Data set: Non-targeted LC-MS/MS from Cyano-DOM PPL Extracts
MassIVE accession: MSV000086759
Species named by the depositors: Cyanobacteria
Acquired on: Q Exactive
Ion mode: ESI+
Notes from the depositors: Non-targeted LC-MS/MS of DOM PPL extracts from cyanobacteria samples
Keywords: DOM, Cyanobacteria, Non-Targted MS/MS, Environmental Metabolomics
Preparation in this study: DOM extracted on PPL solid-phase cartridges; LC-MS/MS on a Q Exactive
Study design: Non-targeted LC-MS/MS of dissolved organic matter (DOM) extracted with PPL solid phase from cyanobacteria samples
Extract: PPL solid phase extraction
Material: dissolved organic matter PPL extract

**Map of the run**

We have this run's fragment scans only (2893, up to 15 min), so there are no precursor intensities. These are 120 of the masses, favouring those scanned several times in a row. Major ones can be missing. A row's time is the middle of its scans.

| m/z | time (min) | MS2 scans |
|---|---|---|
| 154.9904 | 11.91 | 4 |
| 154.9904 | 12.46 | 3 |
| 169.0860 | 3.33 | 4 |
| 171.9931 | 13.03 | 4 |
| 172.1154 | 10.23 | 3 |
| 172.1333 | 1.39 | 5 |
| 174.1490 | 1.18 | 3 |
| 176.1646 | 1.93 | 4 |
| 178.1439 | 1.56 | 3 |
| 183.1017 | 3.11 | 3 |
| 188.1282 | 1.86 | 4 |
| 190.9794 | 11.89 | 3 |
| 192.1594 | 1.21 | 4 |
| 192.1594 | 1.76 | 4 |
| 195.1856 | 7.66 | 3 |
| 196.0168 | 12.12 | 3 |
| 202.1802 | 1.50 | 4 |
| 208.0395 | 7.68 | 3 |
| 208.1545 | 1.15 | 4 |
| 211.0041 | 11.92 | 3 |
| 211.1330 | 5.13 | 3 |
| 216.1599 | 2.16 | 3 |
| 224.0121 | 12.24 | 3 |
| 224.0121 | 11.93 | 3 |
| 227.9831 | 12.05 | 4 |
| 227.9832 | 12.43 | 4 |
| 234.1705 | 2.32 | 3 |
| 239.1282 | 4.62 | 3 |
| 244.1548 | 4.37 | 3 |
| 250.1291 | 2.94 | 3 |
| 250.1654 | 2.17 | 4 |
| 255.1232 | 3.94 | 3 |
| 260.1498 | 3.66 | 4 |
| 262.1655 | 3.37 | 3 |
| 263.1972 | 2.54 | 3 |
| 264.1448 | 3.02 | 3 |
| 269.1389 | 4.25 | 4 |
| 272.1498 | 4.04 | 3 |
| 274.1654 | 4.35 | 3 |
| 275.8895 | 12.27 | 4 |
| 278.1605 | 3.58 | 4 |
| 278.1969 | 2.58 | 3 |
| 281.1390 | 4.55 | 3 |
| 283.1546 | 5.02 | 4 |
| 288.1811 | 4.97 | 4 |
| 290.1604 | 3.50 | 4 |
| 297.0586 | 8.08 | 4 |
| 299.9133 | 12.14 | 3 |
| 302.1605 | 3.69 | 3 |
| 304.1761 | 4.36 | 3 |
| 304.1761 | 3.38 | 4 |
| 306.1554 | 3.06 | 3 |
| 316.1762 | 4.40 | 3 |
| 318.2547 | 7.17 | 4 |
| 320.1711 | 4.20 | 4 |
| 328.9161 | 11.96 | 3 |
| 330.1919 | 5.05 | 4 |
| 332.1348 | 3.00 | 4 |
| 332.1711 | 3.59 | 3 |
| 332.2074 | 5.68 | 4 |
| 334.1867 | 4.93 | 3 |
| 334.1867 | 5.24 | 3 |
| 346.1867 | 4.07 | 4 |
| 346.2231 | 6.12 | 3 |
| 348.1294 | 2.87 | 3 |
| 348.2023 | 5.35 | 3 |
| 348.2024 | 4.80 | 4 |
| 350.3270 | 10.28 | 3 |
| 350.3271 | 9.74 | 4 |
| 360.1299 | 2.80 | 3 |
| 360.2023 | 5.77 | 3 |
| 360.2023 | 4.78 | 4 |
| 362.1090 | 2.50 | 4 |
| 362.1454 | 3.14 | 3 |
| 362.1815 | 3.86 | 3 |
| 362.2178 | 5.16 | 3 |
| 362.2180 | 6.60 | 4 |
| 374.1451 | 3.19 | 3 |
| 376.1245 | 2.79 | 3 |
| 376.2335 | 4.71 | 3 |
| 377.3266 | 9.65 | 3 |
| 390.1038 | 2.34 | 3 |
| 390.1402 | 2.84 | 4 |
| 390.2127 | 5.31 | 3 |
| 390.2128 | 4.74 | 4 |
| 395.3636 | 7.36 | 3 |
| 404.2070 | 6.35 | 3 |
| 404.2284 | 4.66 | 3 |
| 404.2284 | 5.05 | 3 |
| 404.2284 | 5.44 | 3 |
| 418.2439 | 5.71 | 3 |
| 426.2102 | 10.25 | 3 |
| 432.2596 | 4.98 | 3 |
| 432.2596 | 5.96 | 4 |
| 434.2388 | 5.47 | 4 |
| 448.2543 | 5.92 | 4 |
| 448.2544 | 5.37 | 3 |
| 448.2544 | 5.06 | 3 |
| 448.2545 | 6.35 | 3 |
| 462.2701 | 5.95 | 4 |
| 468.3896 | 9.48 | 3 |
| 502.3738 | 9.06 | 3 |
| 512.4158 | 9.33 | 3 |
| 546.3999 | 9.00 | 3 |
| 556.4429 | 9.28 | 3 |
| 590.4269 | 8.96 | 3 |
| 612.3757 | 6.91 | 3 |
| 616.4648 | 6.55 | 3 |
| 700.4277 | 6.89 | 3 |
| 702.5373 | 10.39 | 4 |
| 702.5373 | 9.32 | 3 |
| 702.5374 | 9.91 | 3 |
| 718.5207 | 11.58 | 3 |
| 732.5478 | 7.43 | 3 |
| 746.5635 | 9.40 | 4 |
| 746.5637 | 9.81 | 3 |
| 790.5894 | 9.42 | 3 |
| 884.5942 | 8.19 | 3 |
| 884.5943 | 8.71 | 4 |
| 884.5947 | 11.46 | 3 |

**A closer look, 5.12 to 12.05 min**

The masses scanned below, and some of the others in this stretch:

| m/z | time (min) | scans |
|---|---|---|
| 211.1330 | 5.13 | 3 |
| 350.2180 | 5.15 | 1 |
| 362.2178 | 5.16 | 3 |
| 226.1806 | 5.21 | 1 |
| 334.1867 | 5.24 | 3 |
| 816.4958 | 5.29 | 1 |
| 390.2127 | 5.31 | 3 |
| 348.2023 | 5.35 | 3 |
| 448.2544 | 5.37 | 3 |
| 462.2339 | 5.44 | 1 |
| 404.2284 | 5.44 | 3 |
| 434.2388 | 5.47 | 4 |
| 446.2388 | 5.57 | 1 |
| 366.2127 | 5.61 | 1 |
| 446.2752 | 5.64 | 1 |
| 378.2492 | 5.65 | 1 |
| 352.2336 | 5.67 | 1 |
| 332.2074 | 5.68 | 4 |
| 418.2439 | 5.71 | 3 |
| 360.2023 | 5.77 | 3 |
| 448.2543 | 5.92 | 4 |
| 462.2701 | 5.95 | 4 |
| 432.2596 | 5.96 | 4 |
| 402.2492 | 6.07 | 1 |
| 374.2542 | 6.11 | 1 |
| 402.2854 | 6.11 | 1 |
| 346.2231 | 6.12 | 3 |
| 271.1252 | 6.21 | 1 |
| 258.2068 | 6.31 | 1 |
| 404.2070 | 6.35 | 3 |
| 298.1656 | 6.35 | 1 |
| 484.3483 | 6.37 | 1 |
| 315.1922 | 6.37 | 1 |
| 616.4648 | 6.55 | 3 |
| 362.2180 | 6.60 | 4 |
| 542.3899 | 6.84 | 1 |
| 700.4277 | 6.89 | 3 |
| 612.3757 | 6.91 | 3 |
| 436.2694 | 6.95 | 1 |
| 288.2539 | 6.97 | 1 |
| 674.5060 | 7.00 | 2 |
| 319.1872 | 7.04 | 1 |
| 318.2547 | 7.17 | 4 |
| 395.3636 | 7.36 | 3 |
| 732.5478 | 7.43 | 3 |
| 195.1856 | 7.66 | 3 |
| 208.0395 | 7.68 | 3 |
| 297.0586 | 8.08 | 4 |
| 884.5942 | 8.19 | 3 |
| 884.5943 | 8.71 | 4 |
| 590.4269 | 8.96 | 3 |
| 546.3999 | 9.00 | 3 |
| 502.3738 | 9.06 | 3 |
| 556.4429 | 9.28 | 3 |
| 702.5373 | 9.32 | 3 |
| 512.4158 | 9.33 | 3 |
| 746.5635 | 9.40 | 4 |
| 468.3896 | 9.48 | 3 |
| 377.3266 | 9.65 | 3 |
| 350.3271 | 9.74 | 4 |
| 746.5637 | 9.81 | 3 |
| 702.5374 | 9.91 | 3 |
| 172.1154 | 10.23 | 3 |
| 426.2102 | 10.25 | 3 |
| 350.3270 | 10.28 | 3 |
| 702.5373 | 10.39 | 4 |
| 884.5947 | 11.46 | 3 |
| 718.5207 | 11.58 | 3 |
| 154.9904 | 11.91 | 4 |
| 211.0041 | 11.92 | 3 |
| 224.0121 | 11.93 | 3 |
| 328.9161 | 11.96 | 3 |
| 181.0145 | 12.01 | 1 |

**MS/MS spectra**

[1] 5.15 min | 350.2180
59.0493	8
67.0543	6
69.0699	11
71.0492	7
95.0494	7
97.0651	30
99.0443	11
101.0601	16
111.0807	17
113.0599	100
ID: Likely formula C16H28O7 ([M+NH4]+, ion C16H32NO7+). Confidence 0.99.
Assigned peaks: 113.0599 C6H9O2+; 111.0807 C7H11O+; 101.0601 C5H9O2+; 99.0443 C5H7O2+; 97.0651 C6H9O+; 95.0494 C6H7O+; 71.0492 C4H7O+; 69.0699 C5H9+; 67.0543 C5H7+; 59.0493 C3H7O+

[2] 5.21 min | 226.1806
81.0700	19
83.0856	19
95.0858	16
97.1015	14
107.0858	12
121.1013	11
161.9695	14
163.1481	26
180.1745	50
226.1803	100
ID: Ion formula C13H24NO2+; adduct and structure open. Confidence 1.00.
Assigned peaks: 226.1803 precursor; 180.1745 C12H22N+ (CH2O2 lost); 163.1481 C12H19+ (CH5NO2 lost); 121.1013 C9H13+ (C4H11NO2 lost); 107.0858 C8H11+ (C5H13NO2 lost); 97.1015 C7H13+ (C6H11NO2 lost); 95.0858 C7H11+ (C6H13NO2 lost); 83.0856 C6H11+ (C7H13NO2 lost); 81.0700 C6H9+ (C7H15NO2 lost)

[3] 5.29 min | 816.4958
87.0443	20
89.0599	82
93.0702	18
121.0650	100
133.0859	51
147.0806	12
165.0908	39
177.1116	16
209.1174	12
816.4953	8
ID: Likely formula C38H70O17 ([M+NH4]+, ion C38H74NO17+). Confidence 0.76.
Ranked candidates for C38H70O17 [M+NH4]+: OCCOCCOCCOCCOCCOCCOCCOCCOCCOCCOCCOCCOCCOCCOCCOCCOc1ccccc1 (in silico), p=21%; none of these, p=79%
Assigned peaks: 816.4953 precursor; 209.1174 C12H17O3+; 177.1116 C8H17O4+; 165.0908 C10H13O2+; 147.0806 C10H11O+; 133.0859 C6H13O3+; 121.0650 C8H9O+; 93.0702 C7H9+; 89.0599 C4H9O2+; 87.0443 C4H7O2+

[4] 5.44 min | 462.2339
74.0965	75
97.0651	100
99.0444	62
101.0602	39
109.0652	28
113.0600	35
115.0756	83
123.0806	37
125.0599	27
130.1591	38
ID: Ion formula C21H36NO10+; adduct and structure open. Confidence 0.91.
Assigned peaks: 125.0599 C7H9O2+; 123.0806 C8H11O+; 115.0756 C6H11O2+; 113.0600 C6H9O2+; 109.0652 C7H9O+; 101.0602 C5H9O2+; 99.0444 C5H7O2+; 97.0651 C6H9O+

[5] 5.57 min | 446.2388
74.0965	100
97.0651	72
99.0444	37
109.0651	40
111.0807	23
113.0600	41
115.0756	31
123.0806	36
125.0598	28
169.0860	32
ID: Ion formula C21H36NO9+; adduct and structure open. Confidence 0.97.
Assigned peaks: 169.0860 C9H13O3+; 125.0598 C7H9O2+; 123.0806 C8H11O+; 115.0756 C6H11O2+; 113.0600 C6H9O2+; 111.0807 C7H11O+; 109.0651 C7H9O+; 99.0444 C5H7O2+; 97.0651 C6H9O+

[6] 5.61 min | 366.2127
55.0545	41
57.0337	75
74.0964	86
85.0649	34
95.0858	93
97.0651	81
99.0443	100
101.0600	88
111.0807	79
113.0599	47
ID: Ion formula C16H32NO8+; adduct and structure open. Confidence 0.97.
Assigned peaks: 113.0599 C6H9O2+; 111.0807 C7H11O+; 101.0600 C5H9O2+; 99.0443 C5H7O2+; 97.0651 C6H9O+; 95.0858 C7H11+; 85.0649 C5H9O+; 57.0337 C3H5O+; 55.0545 C4H7+

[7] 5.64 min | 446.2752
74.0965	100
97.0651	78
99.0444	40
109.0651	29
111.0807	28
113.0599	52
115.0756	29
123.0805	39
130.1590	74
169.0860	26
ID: Ion formula C22H40NO8+; adduct and structure open. Confidence 0.99.
Assigned peaks: 169.0860 C9H13O3+; 123.0805 C8H11O+; 115.0756 C6H11O2+; 113.0599 C6H9O2+; 111.0807 C7H11O+; 109.0651 C7H9O+; 99.0444 C5H7O2+; 97.0651 C6H9O+

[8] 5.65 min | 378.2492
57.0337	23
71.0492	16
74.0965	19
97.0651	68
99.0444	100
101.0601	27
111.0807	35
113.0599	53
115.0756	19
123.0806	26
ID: Likely formula C18H32O7 ([M+NH4]+, ion C18H36NO7+). Confidence 0.98.
Assigned peaks: 123.0806 C8H11O+; 115.0756 C6H11O2+; 113.0599 C6H9O2+; 111.0807 C7H11O+; 101.0601 C5H9O2+; 99.0444 C5H7O2+; 97.0651 C6H9O+; 71.0492 C4H7O+; 57.0337 C3H5O+

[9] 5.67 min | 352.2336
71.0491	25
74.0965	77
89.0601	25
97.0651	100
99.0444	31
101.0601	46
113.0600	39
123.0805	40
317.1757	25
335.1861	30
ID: Ion formula C16H34NO7+; adduct and structure open. Confidence 0.96.
Assigned peaks: 123.0805 C8H11O+; 113.0600 C6H9O2+; 101.0601 C5H9O2+; 99.0444 C5H7O2+; 97.0651 C6H9O+; 89.0601 C4H9O2+; 71.0491 C4H7O+

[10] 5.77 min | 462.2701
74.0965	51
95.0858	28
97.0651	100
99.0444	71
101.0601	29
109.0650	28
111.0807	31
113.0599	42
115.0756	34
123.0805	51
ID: Tentative composition C22H40NO9+. Another ion of the same compound would help confirm this. Confidence 0.65.
Assigned peaks: 123.0805 C8H11O+; 115.0756 C6H11O2+; 113.0599 C6H9O2+; 111.0807 C7H11O+; 109.0650 C7H9O+; 101.0601 C5H9O2+; 99.0444 C5H7O2+; 97.0651 C6H9O+; 95.0858 C7H11+; 74.0965 C4H12N+

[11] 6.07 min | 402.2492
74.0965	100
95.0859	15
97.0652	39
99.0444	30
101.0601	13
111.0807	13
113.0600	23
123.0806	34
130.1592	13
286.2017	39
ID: Tentative composition C20H36NO7+. Confidence 0.80.
Assigned peaks: 286.2017 C15H28NO4+ (C5H8O3 lost); 123.0806 C8H11O+; 113.0600 C6H9O2+; 111.0807 C7H11O+; 101.0601 C5H9O2+; 99.0444 C5H7O2+; 97.0652 C6H9O+; 95.0859 C7H11+

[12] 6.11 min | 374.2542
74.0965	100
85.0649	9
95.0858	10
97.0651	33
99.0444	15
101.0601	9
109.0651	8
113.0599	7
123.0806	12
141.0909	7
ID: Ion formula C19H36NO6+; adduct and structure open. Confidence 0.93.
Assigned peaks: 141.0909 C8H13O2+; 123.0806 C8H11O+; 113.0599 C6H9O2+; 109.0651 C7H9O+; 101.0601 C5H9O2+; 99.0444 C5H7O2+; 97.0651 C6H9O+; 95.0858 C7H11+; 85.0649 C5H9O+

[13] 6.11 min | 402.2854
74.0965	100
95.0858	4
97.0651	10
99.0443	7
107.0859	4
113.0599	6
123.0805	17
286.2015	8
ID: Ion formula C21H40NO6+; adduct and structure open. Confidence 0.99.
Assigned peaks: 286.2015 C15H28NO4+ (C6H12O2 lost); 123.0805 C8H11O+; 113.0599 C6H9O2+; 107.0859 C8H11+; 99.0443 C5H7O2+; 97.0651 C6H9O+; 95.0858 C7H11+; 74.0965 C4H12N+

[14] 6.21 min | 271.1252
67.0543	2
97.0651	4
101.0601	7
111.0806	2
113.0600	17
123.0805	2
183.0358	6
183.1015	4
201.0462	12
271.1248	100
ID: Fragments with one fitting formula: 113.0600 C6H9O2+, 111.0806 C7H11O+, 101.0601 C5H9O2+, 97.0651 C6H9O+, 67.0543 C5H7+.

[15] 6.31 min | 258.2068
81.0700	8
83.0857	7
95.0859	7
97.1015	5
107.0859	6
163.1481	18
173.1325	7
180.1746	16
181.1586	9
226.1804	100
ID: Likely formula C14H27NO3 ([M+H]+, ion C14H28NO3+). Confidence 0.99. Likely class: Fatty Acyls.
Ranked candidates for C14H27NO3 [M+H]+: COC(=O)CCCCCCCCCCCC(N)=O (in silico), p=9%; 14-amino-14-oxotetradecanoic acid, NC(=O)CCCCCCCCCCCCC(=O)O (in silico), p=3%; none of these, p=88%
Assigned peaks: 226.1804 C13H24NO2+ (CH4O lost); 181.1586 C12H21O+ (C2H7NO2 lost); 180.1746 C12H22N+ (C2H6O3 lost); 173.1325 C13H17+; 163.1481 C12H19+; 107.0859 C8H11+; 97.1015 C7H13+ (C7H15NO3 lost); 95.0859 C7H11+ (C7H17NO3 lost); 83.0857 C6H11+ (C8H17NO3 lost); 81.0700 C6H9+ (C8H19NO3 lost)

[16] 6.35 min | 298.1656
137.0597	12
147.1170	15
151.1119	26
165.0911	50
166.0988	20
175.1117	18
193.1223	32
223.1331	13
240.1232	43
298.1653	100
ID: Ion formula C15H24NO5+; adduct and structure open. Confidence 0.95.
Assigned peaks: 298.1653 precursor; 240.1232 C12H18NO4+ (C3H6O lost); 223.1331 C13H19O3+ (C2H5NO2 lost); 193.1223 C12H17O2+ (C3H7NO3 lost); 175.1117 C12H15O+ (C3H9NO4 lost); 166.0988 C10H14O2+•; 165.0911 C10H13O2+ (C5H11NO3 lost); 151.1119 C10H15O+ (C5H9NO4 lost); 147.1170 C11H15+ (C4H9NO5 lost); 137.0597 C8H9O2+ (C7H15NO3 lost)

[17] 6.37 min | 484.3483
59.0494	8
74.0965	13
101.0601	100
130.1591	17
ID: Likely formula C23H46O9 ([M+NH4]+, ion C23H50NO9+). Confidence 0.96.
Ranked candidates for C23H46O9 [M+NH4]+: CC(=O)OC(C)COC(C)COC(C)COC(C)COC(C)COC(C)COC(C)CO (in silico), p=10%; CC(=O)OCC(C)OCC(C)OCC(C)OCC(C)OCC(C)OCC(C)OCC(C)O (in silico), p=9%; none of these, p=81%
Assigned peaks: 101.0601 C5H9O2+; 59.0494 C3H7O+

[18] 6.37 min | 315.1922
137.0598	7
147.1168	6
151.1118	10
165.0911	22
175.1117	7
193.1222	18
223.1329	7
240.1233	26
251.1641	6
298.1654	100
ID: Likely formula C15H23NO5 ([M+NH4]+, ion C15H27N2O5+). Confidence 0.95.
Assigned peaks: 298.1654 C15H24NO5+ (NH3 lost); 240.1233 C12H18NO4+ (C3H9NO lost); 223.1329 C13H19O3+ (C2H8N2O2 lost); 193.1222 C12H17O2+ (C3H10N2O3 lost); 175.1117 C12H15O+; 165.0911 C10H13O2+ (C5H14N2O3 lost); 151.1118 C10H15O+ (C5H12N2O4 lost); 147.1168 C11H15+ (C4H12N2O5 lost); 137.0598 C8H9O2+ (C7H18N2O3 lost)

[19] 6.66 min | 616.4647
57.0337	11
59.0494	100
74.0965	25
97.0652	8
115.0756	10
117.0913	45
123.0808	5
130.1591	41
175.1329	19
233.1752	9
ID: Ion formula C30H66NO11+; adduct and structure open. Confidence 0.98. Likely class: Organooxygen compounds.
Assigned peaks: 233.1752 C12H25O4+; 175.1329 C9H19O3+; 123.0808 C8H11O+; 117.0913 C6H13O2+; 115.0756 C6H11O2+; 97.0652 C6H9O+; 59.0494 C3H7O+; 57.0337 C3H5O+

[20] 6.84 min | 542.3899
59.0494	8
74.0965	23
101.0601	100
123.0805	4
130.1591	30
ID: Ion formula C26H56NO10+; adduct and structure open. Confidence 0.97. Likely class: Carboxylic acids and derivatives.
Assigned peaks: 123.0805 C8H11O+; 101.0601 C5H9O2+; 59.0494 C3H7O+

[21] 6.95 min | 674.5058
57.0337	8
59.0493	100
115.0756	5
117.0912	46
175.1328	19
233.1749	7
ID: C33H68O12, seen as [M+NH4]+; assigned to PPG (11), CC(O)COC(C)COC(C)COC(C)COC(C)COC(C)COC(C)COC(C)COC(C)COC(C)COC(C)CO. Confidence 0.94. Likely class: Organooxygen compounds.
Ranked candidates for C33H68O12 [M+NH4]+: PPG (11), CC(O)COC(C)COC(C)COC(C)COC(C)COC(C)COC(C)COC(C)COC(C)COC(C)COC(C)CO, p=94%; none of these, p=6%
Assigned peaks: 233.1749 C12H25O4+; 175.1328 C9H19O3+; 117.0912 C6H13O2+; 115.0756 C6H11O2+; 59.0493 C3H7O+; 57.0337 C3H5O+

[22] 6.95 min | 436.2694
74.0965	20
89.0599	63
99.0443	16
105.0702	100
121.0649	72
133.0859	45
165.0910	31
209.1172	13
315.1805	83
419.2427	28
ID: Ion formula C24H38NO6+; adduct and structure open. Confidence 0.97.
Assigned peaks: 419.2427 C24H35O6+ (NH3 lost); 315.1805 C16H27O6+ (C8H11N lost); 209.1172 C12H17O3+; 165.0910 C10H13O2+; 121.0649 C8H9O+; 105.0702 C8H9+; 99.0443 C5H7O2+

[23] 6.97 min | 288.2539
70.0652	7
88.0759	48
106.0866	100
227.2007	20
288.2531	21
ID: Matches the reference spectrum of Lauryl diethanolamide. Formula C16H33NO3, ion [M+H]+, structure CCCCCCCCCCCC(=O)N(CCO)CCO. Chain, branch and double-bond positions are not determined. Belongs to Fatty Acyls.
Assigned peaks: 288.2531 precursor; 227.2007 C14H27O2+ (C2H7NO lost); 106.0866 C4H12NO2+ (C12H22O lost); 88.0759 C4H10NO+; 70.0652 C4H8N+

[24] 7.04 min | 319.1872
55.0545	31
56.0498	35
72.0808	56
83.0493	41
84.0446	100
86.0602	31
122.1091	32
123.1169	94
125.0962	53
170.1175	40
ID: Level 4: C14H26N2O6 | [M+H]+.
Assigned peaks: 170.1175 C9H16NO2+ (C5H11NO4 lost); 125.0962 C8H13O+ (C6H14N2O5 lost); 123.1169 C9H15+ (C5H12N2O6 lost); 86.0602 C4H8NO+; 84.0446 C4H6NO+; 83.0493 C5H7O+; 72.0808 C4H10N+; 56.0498 C3H6N+; 55.0545 C4H7+

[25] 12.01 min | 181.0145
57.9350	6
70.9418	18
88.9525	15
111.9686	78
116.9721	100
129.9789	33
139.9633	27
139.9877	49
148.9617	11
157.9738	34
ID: Reads as inorganic or metal-containing ion. Confidence 0.80.

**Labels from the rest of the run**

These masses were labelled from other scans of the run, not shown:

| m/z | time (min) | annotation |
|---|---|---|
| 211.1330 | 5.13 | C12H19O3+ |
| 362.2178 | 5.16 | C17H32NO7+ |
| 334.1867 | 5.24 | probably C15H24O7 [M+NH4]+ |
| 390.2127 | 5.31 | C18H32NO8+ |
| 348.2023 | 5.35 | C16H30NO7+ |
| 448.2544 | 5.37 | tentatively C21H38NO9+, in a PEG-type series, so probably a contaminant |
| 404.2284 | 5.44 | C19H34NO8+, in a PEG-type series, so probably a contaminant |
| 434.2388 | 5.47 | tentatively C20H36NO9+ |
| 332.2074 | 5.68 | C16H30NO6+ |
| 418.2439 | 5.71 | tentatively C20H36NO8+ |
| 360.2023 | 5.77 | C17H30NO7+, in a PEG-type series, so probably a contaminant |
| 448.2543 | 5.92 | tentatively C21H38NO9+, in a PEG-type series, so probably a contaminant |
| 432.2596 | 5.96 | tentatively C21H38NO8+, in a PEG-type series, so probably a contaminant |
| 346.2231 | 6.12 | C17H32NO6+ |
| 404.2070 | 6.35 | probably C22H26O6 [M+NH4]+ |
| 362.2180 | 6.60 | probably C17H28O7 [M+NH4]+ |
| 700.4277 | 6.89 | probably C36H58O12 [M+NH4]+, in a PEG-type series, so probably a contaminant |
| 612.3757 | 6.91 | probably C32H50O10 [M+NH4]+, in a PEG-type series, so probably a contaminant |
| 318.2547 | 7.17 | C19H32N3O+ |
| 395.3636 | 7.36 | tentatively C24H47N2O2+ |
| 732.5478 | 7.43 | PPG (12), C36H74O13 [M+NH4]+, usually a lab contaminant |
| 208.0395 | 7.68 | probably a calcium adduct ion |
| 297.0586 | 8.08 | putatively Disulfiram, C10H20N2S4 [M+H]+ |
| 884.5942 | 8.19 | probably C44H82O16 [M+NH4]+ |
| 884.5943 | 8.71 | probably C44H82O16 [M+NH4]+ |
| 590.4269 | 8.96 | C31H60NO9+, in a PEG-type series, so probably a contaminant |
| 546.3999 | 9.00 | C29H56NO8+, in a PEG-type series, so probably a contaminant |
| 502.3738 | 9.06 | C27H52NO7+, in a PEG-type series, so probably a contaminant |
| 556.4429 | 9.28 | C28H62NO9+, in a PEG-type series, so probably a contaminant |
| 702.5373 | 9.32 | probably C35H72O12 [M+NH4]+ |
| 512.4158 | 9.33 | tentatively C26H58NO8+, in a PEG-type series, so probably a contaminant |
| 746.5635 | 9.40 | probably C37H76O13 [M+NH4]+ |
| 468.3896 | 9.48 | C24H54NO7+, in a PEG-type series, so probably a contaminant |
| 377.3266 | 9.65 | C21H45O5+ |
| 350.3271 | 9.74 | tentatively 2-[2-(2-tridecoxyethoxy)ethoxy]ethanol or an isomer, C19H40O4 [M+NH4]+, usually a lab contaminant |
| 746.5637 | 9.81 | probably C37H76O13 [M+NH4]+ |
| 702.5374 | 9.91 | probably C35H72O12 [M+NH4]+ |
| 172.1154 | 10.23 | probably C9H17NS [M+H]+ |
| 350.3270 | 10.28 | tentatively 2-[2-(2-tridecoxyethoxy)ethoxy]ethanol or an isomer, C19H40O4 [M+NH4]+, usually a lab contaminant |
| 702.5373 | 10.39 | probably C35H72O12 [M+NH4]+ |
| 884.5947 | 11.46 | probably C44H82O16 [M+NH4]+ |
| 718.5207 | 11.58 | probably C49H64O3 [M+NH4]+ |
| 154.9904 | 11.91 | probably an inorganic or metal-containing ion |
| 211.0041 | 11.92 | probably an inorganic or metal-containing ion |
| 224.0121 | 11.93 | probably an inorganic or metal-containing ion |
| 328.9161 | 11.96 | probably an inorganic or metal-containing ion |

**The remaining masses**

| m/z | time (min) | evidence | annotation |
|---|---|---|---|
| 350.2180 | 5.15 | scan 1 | probably C16H28O7 [M+NH4]+ |
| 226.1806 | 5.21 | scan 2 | C13H24NO2+ |
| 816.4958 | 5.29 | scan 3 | probably C38H70O17 [M+NH4]+, in a PEG-type series, so probably a contaminant |
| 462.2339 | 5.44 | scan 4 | C21H36NO10+ |
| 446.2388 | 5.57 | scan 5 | C21H36NO9+ |
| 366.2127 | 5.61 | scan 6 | C16H32NO8+ |
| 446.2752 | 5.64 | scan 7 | C22H40NO8+ |
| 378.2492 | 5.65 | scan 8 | probably C18H32O7 [M+NH4]+ |
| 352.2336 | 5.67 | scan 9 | C16H34NO7+ |
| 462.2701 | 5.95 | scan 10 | tentatively C22H40NO9+ |
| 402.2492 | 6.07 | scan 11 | tentatively C20H36NO7+ |
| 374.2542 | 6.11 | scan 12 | C19H36NO6+ |
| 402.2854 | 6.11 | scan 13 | C21H40NO6+ |
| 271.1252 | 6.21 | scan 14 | unknown |
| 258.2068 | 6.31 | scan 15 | probably C14H27NO3 [M+H]+ |
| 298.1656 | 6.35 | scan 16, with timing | probably [M+H]+ of the molecule that gives 315.1922 (C15H23NO5) |
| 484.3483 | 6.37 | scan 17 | probably C23H46O9 [M+NH4]+ |
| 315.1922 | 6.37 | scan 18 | probably C15H23NO5 [M+NH4]+ |
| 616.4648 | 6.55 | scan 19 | C30H66NO11+ |
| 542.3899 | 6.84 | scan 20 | C26H56NO10+ |
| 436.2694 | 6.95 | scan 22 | C24H38NO6+, in a PEG-type series, so probably a contaminant |
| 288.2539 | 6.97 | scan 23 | putatively Lauryl diethanolamide or an isomer, C16H33NO3 [M+H]+, usually a lab contaminant |
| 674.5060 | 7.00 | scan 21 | PPG (11), C33H68O12 [M+NH4]+, usually a lab contaminant |
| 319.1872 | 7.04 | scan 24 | probably C14H26N2O6 [M+H]+ |
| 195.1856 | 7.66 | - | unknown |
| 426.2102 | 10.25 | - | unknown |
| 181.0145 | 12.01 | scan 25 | probably an inorganic or metal-containing ion |

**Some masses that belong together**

- At 6.37 min, 2 masses probably come from one molecule, C15H23NO5: 315.1922 [M+NH4]+ and 298.1656 [M+H]+.